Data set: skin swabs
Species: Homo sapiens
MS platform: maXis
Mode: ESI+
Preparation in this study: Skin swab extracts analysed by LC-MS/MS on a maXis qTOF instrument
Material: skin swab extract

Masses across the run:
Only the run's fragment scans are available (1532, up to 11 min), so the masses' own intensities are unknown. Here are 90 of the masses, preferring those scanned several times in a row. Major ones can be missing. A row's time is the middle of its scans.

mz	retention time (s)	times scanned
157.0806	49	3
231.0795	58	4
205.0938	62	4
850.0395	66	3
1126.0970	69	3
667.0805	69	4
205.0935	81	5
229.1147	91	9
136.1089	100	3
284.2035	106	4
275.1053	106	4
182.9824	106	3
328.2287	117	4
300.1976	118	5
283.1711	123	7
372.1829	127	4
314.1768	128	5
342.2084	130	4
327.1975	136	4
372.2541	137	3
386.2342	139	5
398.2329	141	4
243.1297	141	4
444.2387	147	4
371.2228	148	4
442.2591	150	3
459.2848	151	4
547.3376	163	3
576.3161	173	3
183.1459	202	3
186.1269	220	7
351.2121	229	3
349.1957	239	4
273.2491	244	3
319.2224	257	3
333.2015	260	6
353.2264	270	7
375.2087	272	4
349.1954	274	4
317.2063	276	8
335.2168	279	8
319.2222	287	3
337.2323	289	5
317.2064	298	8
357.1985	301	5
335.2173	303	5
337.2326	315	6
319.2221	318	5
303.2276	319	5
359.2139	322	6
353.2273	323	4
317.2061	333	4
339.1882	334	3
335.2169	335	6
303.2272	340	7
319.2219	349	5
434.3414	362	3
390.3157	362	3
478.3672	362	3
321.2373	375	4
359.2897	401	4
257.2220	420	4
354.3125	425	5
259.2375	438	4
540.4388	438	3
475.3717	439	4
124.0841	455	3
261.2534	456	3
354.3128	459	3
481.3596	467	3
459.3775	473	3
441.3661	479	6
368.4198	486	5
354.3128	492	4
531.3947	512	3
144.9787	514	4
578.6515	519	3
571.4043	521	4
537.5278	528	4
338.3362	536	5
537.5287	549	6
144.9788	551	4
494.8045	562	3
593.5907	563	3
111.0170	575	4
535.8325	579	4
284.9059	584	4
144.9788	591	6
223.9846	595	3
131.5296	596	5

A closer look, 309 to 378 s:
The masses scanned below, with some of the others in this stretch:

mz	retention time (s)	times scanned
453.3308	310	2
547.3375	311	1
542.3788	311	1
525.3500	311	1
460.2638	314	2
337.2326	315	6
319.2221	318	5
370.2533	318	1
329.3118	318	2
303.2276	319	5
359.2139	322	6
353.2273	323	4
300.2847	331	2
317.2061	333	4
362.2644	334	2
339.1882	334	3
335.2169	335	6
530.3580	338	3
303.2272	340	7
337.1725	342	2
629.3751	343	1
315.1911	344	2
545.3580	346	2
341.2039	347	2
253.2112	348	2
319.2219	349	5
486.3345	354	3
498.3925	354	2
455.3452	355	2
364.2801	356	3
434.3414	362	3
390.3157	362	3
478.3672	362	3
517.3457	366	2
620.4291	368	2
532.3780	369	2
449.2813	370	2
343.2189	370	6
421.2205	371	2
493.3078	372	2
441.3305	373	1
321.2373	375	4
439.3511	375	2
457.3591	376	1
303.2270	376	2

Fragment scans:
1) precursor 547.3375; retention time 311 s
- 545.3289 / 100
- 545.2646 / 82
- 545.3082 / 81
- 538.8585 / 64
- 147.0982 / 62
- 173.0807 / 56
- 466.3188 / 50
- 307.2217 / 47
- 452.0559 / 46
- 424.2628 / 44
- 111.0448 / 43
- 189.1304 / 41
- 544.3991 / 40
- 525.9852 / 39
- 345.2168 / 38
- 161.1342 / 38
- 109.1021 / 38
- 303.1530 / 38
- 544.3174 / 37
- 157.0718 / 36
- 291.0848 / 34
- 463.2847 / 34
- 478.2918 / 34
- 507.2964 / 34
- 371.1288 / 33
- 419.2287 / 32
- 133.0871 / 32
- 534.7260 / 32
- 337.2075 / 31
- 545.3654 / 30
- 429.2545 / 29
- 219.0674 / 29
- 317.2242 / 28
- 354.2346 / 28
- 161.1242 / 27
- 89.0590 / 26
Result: Small ions: 109.1021 C8H13+, 89.0590 C4H9O2+. Possible markers: 89.0590 (polyethylene glycol unit). No formula scored well. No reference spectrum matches.

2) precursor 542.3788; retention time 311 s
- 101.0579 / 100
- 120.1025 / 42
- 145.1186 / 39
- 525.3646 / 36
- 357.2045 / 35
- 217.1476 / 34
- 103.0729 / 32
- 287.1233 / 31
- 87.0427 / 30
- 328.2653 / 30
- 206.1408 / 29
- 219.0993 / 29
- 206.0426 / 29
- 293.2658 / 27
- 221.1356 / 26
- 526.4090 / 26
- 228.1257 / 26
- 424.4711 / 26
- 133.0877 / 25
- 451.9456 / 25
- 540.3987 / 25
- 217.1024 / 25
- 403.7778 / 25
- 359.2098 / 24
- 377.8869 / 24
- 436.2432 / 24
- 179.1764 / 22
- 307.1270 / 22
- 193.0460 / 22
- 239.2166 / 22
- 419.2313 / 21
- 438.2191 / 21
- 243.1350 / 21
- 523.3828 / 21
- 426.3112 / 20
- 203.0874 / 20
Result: Small ions: 120.1025 C5H14NO2+, 87.0427 C4H7O2+. No formula scored well. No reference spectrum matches.

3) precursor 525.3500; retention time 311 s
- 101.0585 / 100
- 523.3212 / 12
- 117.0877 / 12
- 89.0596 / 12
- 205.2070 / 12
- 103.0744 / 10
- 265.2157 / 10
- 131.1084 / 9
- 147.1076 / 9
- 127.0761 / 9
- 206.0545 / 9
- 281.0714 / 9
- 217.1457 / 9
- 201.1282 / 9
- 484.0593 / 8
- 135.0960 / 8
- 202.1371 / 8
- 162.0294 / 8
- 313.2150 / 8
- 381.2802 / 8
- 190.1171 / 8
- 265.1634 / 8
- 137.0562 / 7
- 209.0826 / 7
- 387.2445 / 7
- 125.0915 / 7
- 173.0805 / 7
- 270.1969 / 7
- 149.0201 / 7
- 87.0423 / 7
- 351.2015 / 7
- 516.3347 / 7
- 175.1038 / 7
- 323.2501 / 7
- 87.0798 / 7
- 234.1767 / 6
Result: Small ions: 89.0596 C4H9O2+, 87.0423 C4H7O2+. No formula scored well. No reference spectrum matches.

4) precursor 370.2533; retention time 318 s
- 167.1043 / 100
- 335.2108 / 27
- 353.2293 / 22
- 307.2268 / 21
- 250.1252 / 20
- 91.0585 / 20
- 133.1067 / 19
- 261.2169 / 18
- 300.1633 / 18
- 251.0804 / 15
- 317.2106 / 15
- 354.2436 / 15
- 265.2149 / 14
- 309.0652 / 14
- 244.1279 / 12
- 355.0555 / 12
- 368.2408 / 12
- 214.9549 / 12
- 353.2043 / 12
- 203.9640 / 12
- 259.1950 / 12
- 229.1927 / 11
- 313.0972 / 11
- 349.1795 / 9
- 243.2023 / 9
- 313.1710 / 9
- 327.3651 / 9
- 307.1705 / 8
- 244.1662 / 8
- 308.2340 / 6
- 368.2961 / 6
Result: Precursor loses NH3 to 353.2293. Tentative formulas, best first: C19H36N3O2S+, score 0.33. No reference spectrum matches.

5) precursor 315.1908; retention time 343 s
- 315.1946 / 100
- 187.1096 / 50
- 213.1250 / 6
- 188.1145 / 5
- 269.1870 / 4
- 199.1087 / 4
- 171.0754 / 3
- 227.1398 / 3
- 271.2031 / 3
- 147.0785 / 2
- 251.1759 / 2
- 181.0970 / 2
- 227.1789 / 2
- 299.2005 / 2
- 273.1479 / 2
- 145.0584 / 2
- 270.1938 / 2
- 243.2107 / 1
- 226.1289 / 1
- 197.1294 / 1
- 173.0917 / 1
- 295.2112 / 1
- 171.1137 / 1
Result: Tentatively CC(C)c1ccc2c(c1)C(=O)CC1C(C)(C(=O)O)CCCC21C or a related isomer (C20H26O3, [M+H]+). Estimated probability 0.63.
Annotated peaks: 147.0785 C10H11O+; 187.1096 C13H15O+; 213.1250 C15H17O+; 269.1870 C19H25O+ (CH2O2 lost); 271.2031 C19H27O+ (CO2 lost); 315.1946 C20H27O3+ (precursor)
Candidates for C20H26O3 [M+H]+, with the chance of each: CC(C)c1ccc2c(c1)C(=O)CC1C(C)(C(=O)O)CCCC21C 0.30; none of these 0.70

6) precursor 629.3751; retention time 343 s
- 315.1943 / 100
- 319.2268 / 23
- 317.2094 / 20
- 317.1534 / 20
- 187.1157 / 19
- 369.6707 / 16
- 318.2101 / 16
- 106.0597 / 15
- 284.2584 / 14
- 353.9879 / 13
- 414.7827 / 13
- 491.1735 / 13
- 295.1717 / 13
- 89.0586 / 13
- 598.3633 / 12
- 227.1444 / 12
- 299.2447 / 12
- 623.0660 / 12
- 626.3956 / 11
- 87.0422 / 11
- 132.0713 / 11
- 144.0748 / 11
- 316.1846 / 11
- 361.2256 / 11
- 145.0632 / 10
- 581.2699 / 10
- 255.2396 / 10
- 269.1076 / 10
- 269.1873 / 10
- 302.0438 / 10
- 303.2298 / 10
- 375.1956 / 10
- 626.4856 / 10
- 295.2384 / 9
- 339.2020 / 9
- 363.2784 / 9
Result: Comes out with scan 5, and the two masses fit one molecule, C20H26O3, as [M+H]+ there and [2M+H]+ here. That would make the ion C40H53O6+.
Annotated peaks: 87.0422 C4H7O2+; 145.0632 C10H9O+; 227.1444 C16H19O+; 269.1873 C19H25O+; 295.1717 C20H23O2+; 295.2384 C22H31+; 303.2298 C20H31O2+; 315.1943 C20H27O3+; 317.1534 C22H21O2+; 317.2094 C20H29O3+; 319.2268 C20H31O3+; 375.1956 C25H27O3+

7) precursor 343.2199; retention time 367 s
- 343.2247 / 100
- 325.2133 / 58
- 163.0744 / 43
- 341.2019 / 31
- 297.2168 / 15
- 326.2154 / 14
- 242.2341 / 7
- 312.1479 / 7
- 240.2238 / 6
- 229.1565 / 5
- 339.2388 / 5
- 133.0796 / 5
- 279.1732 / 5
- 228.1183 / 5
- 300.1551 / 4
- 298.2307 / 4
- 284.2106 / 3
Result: Tentative composition C20H32NaO3+. A better scan would help confirm this. Estimated probability 0.73.
Annotated peaks: 297.2168 C19H30NaO+ (CH2O2 lost); 325.2133 C20H30NaO2+ (H2O lost); 343.2247 C20H32NaO3+ (precursor)

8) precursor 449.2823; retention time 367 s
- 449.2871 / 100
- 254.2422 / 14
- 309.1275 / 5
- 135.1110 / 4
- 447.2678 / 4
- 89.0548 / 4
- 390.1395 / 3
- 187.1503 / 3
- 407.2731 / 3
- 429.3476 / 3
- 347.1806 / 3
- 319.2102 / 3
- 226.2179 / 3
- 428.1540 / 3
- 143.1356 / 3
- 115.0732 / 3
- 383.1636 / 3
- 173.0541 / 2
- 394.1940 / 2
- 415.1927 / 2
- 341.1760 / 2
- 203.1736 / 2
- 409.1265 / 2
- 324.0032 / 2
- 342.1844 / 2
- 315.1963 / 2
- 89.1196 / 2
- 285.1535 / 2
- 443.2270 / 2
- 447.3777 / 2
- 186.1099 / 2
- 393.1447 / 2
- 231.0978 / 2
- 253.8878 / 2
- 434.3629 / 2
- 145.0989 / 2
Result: Precursor loses C2H2O to 407.2731. Small ions: 135.1110 C5H15N2O2+. No formula scored well. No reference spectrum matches.

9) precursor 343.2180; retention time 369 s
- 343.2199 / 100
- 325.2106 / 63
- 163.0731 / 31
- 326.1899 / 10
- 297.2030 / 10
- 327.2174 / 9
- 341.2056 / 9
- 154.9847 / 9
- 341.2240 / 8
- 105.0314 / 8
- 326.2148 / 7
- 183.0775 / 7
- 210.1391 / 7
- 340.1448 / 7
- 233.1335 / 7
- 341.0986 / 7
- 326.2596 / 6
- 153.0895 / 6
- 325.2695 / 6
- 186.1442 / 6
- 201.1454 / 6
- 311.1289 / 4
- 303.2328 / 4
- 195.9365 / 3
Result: Precursor loses NH3 to 326.1899. Tentative formulas, best first: C15H32N2NaO5+, score 0.50. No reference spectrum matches.

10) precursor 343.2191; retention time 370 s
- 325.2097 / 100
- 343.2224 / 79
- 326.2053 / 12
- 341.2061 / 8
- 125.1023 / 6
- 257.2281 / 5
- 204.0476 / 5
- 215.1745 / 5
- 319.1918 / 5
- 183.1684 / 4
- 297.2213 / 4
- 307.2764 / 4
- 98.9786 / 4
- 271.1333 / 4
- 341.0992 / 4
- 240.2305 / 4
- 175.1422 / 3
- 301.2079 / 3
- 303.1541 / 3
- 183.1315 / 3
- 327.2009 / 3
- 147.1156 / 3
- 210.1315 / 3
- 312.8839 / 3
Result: Precursor loses H2O to 325.2097. Tentative formulas, best first: C17H31N2O5+, score 0.17. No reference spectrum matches.

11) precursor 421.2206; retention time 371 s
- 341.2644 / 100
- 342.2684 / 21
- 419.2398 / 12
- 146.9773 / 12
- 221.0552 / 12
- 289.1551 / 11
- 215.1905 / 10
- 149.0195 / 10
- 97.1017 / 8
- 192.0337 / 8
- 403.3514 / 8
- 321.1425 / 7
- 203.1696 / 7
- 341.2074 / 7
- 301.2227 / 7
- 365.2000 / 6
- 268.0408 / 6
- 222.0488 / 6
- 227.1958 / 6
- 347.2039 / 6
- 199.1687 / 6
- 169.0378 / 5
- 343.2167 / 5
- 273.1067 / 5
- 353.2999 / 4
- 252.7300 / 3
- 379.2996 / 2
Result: Precursor loses SO3 to 341.2644. Small ions: 97.1017 C7H13+. No formula scored well. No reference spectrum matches.

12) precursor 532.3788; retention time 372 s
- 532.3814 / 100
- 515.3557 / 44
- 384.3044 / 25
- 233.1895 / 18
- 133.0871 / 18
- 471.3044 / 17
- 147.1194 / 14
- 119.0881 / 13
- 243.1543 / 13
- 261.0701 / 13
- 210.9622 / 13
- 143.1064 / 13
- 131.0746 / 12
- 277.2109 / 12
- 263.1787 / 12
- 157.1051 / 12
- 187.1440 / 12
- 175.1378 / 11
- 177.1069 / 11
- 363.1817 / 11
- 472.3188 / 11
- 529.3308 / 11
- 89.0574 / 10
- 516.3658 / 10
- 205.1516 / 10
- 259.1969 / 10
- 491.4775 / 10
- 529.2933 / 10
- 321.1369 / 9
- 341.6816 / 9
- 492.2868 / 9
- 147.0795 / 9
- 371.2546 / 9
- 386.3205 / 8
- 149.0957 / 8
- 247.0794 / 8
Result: Precursor loses NH3 to 515.3557, C6H10O4 to 386.3205. No formula scored well. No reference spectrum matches.

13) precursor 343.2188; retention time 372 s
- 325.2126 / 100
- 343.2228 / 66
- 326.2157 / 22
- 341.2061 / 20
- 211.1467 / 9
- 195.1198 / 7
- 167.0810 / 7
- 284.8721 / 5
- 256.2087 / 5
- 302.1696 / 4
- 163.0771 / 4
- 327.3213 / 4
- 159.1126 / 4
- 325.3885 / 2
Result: Tentative formulas, best first: C17H31N2O5+, score 0.08. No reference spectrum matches.

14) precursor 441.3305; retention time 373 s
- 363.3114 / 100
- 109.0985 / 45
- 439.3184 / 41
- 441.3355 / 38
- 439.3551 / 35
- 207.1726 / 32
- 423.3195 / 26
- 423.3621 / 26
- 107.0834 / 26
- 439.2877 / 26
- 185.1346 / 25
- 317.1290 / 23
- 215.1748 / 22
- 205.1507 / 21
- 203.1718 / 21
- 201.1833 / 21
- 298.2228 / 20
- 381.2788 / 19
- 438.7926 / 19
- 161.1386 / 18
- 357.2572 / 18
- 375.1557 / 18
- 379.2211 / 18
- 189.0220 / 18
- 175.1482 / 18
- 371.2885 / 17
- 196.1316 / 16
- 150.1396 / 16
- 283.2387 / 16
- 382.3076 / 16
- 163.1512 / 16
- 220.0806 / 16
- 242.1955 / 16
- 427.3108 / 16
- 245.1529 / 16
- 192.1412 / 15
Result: Precursor loses H2O to 423.3195. Small ions: 161.1386 C6H17N4O+. No formula scored well. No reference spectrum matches.

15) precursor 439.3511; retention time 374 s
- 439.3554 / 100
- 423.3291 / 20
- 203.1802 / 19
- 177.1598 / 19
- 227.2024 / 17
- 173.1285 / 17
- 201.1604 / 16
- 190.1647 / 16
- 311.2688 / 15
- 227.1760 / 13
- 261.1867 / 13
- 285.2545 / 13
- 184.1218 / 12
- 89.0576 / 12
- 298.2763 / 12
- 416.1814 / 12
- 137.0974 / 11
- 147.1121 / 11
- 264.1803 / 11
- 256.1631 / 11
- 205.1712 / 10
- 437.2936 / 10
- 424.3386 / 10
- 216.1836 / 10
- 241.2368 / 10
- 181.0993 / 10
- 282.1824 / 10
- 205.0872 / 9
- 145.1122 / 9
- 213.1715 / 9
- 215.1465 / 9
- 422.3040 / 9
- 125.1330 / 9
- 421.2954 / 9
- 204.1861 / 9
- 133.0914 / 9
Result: Tentative composition C30H47O2+. A better scan would help confirm this.

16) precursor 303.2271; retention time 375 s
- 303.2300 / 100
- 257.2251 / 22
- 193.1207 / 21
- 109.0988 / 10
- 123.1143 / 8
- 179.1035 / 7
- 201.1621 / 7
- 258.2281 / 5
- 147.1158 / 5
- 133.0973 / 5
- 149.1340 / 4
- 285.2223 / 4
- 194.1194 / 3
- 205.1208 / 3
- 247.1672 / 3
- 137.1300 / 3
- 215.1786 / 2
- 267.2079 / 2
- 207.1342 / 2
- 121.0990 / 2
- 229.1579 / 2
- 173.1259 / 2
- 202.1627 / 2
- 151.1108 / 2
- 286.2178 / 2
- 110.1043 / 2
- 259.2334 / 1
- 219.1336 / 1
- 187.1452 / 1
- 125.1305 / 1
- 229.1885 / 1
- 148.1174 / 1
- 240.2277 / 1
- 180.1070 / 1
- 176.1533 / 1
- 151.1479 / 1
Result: Likely formula C20H30O2 ([M+H]+, ion C20H31O2+). Estimated probability 0.71.
Annotated peaks: 125.1305 C9H17+; 147.1158 C11H15+; 149.1340 C11H17+; 151.1108 C10H15O+; 151.1479 C11H19+; 193.1207 C12H17O2+; 201.1621 C15H21+; 205.1208 C13H17O2+ (C7H14 lost); 215.1786 C16H23+ (C4H8O2 lost); 229.1579 C16H21O+ (C4H10O lost); 247.1672 C16H23O2+ (C4H8 lost); 257.2251 C19H29+ (CH2O2 lost); 267.2079 C20H27+ (2 H2O lost); 285.2223 C20H29O+ (H2O lost); 303.2300 C20H31O2+ (precursor)

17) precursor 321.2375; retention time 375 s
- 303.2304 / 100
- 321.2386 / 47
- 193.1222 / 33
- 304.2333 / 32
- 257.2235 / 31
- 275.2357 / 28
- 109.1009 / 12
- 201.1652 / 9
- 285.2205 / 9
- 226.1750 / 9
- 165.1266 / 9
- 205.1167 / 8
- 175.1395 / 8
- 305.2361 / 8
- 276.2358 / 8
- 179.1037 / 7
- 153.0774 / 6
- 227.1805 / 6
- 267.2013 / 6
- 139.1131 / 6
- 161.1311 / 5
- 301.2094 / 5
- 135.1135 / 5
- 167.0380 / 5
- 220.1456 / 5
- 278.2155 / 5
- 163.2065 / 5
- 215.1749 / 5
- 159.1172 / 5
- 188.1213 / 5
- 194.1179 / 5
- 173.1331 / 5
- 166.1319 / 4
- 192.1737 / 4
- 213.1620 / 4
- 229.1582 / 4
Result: Precursor loses CH2O2 + H2O to 257.2235. Tentative formulas, best first: C15H33N2O5+, score 0.89. Top candidate: [M+H]+ of C15H32N2O5. Assuming C15H33N2O5+: fragment formulas: 303.2304 C15H31N2O4+, 275.2357 C14H31N2O3+, 257.2235 C14H29N2O2+, 215.1749 C11H23N2O2+, 205.1167 C8H17N2O4+, 193.1222 C12H17O2+, 192.1737 C13H22N+, 179.1037 C6H15N2O4+, 173.1331 C13H17+, 165.1266 C11H17O+, 161.1311 C12H17+, 159.1172 C12H15+, 139.1131 C9H15O+, 135.1135 C5H15N2O2+, 109.1009 C8H13+. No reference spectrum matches.

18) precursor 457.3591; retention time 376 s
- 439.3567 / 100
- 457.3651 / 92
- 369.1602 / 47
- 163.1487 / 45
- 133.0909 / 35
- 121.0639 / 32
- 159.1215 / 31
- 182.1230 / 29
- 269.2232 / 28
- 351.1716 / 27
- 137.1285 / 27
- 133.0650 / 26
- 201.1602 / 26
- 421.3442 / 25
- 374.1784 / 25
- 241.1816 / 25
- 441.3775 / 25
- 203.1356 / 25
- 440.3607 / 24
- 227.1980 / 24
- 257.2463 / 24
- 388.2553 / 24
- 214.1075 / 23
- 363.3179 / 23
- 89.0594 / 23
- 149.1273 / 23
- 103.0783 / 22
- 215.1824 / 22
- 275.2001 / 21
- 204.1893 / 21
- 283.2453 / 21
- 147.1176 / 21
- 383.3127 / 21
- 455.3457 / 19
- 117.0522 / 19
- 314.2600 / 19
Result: Small ions: 163.1487 C12H19+, 89.0594 C4H9O2+. Possible markers: 89.0594 (polyethylene glycol unit). No formula scored well. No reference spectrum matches.

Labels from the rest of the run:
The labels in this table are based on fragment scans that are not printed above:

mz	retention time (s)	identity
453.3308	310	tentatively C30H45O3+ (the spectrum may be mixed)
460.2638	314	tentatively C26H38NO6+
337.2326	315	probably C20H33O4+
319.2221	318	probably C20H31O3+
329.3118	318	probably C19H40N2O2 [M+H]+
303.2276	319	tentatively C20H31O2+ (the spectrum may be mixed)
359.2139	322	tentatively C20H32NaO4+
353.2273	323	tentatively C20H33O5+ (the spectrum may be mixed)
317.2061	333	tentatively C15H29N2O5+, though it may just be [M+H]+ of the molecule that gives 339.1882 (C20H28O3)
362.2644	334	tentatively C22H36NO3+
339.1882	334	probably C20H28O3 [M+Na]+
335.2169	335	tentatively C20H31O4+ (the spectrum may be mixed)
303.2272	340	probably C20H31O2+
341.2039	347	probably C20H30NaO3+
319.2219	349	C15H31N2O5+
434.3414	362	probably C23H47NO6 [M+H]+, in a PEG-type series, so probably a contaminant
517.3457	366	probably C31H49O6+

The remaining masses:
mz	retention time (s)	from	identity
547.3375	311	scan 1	unknown
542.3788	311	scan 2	unknown
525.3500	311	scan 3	unknown
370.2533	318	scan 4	unknown
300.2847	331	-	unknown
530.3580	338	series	likely a PEG-type polymer or detergent, in a series 44.026 Da apart in neutral mass
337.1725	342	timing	probably [M+Na]+ of the molecule that gives 315.1911 (tentatively CC(C)c1ccc2c(c1)C(=O)CC1C(C)(C(=O)O)CCCC21C or an isomer)
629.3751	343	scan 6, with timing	probably [2M+H]+ of the molecule that gives 315.1911 (tentatively CC(C)c1ccc2c(c1)C(=O)CC1C(C)(C(=O)O)CCCC21C or an isomer)
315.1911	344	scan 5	tentatively CC(C)c1ccc2c(c1)C(=O)CC1C(C)(C(=O)O)CCCC21C or an isomer, C20H26O3 [M+H]+
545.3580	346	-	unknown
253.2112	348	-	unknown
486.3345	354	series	likely a PEG-type polymer or detergent, in a series 44.026 Da apart in neutral mass
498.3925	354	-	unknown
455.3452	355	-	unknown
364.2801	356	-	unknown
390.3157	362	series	likely a PEG-type polymer or detergent, in a series 44.026 Da apart in neutral mass
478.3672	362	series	likely a PEG-type polymer or detergent, in a series 44.026 Da apart in neutral mass
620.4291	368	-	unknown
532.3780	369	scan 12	unknown
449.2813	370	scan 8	unknown
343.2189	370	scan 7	tentatively C20H32NaO3+
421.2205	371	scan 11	unknown
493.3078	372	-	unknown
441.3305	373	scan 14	unknown
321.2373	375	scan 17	unknown
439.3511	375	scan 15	tentatively C30H47O2+
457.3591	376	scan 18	unknown
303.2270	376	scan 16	probably C20H30O2 [M+H]+

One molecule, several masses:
- At 344 s, 3 masses probably come from one molecule, tentatively CC(C)c1ccc2c(c1)C(=O)CC1C(C)(C(=O)O)CCCC21C or an isomer (C20H26O3): 315.1911 [M+H]+, 337.1725 [M+Na]+ and 629.3751 [2M+H]+.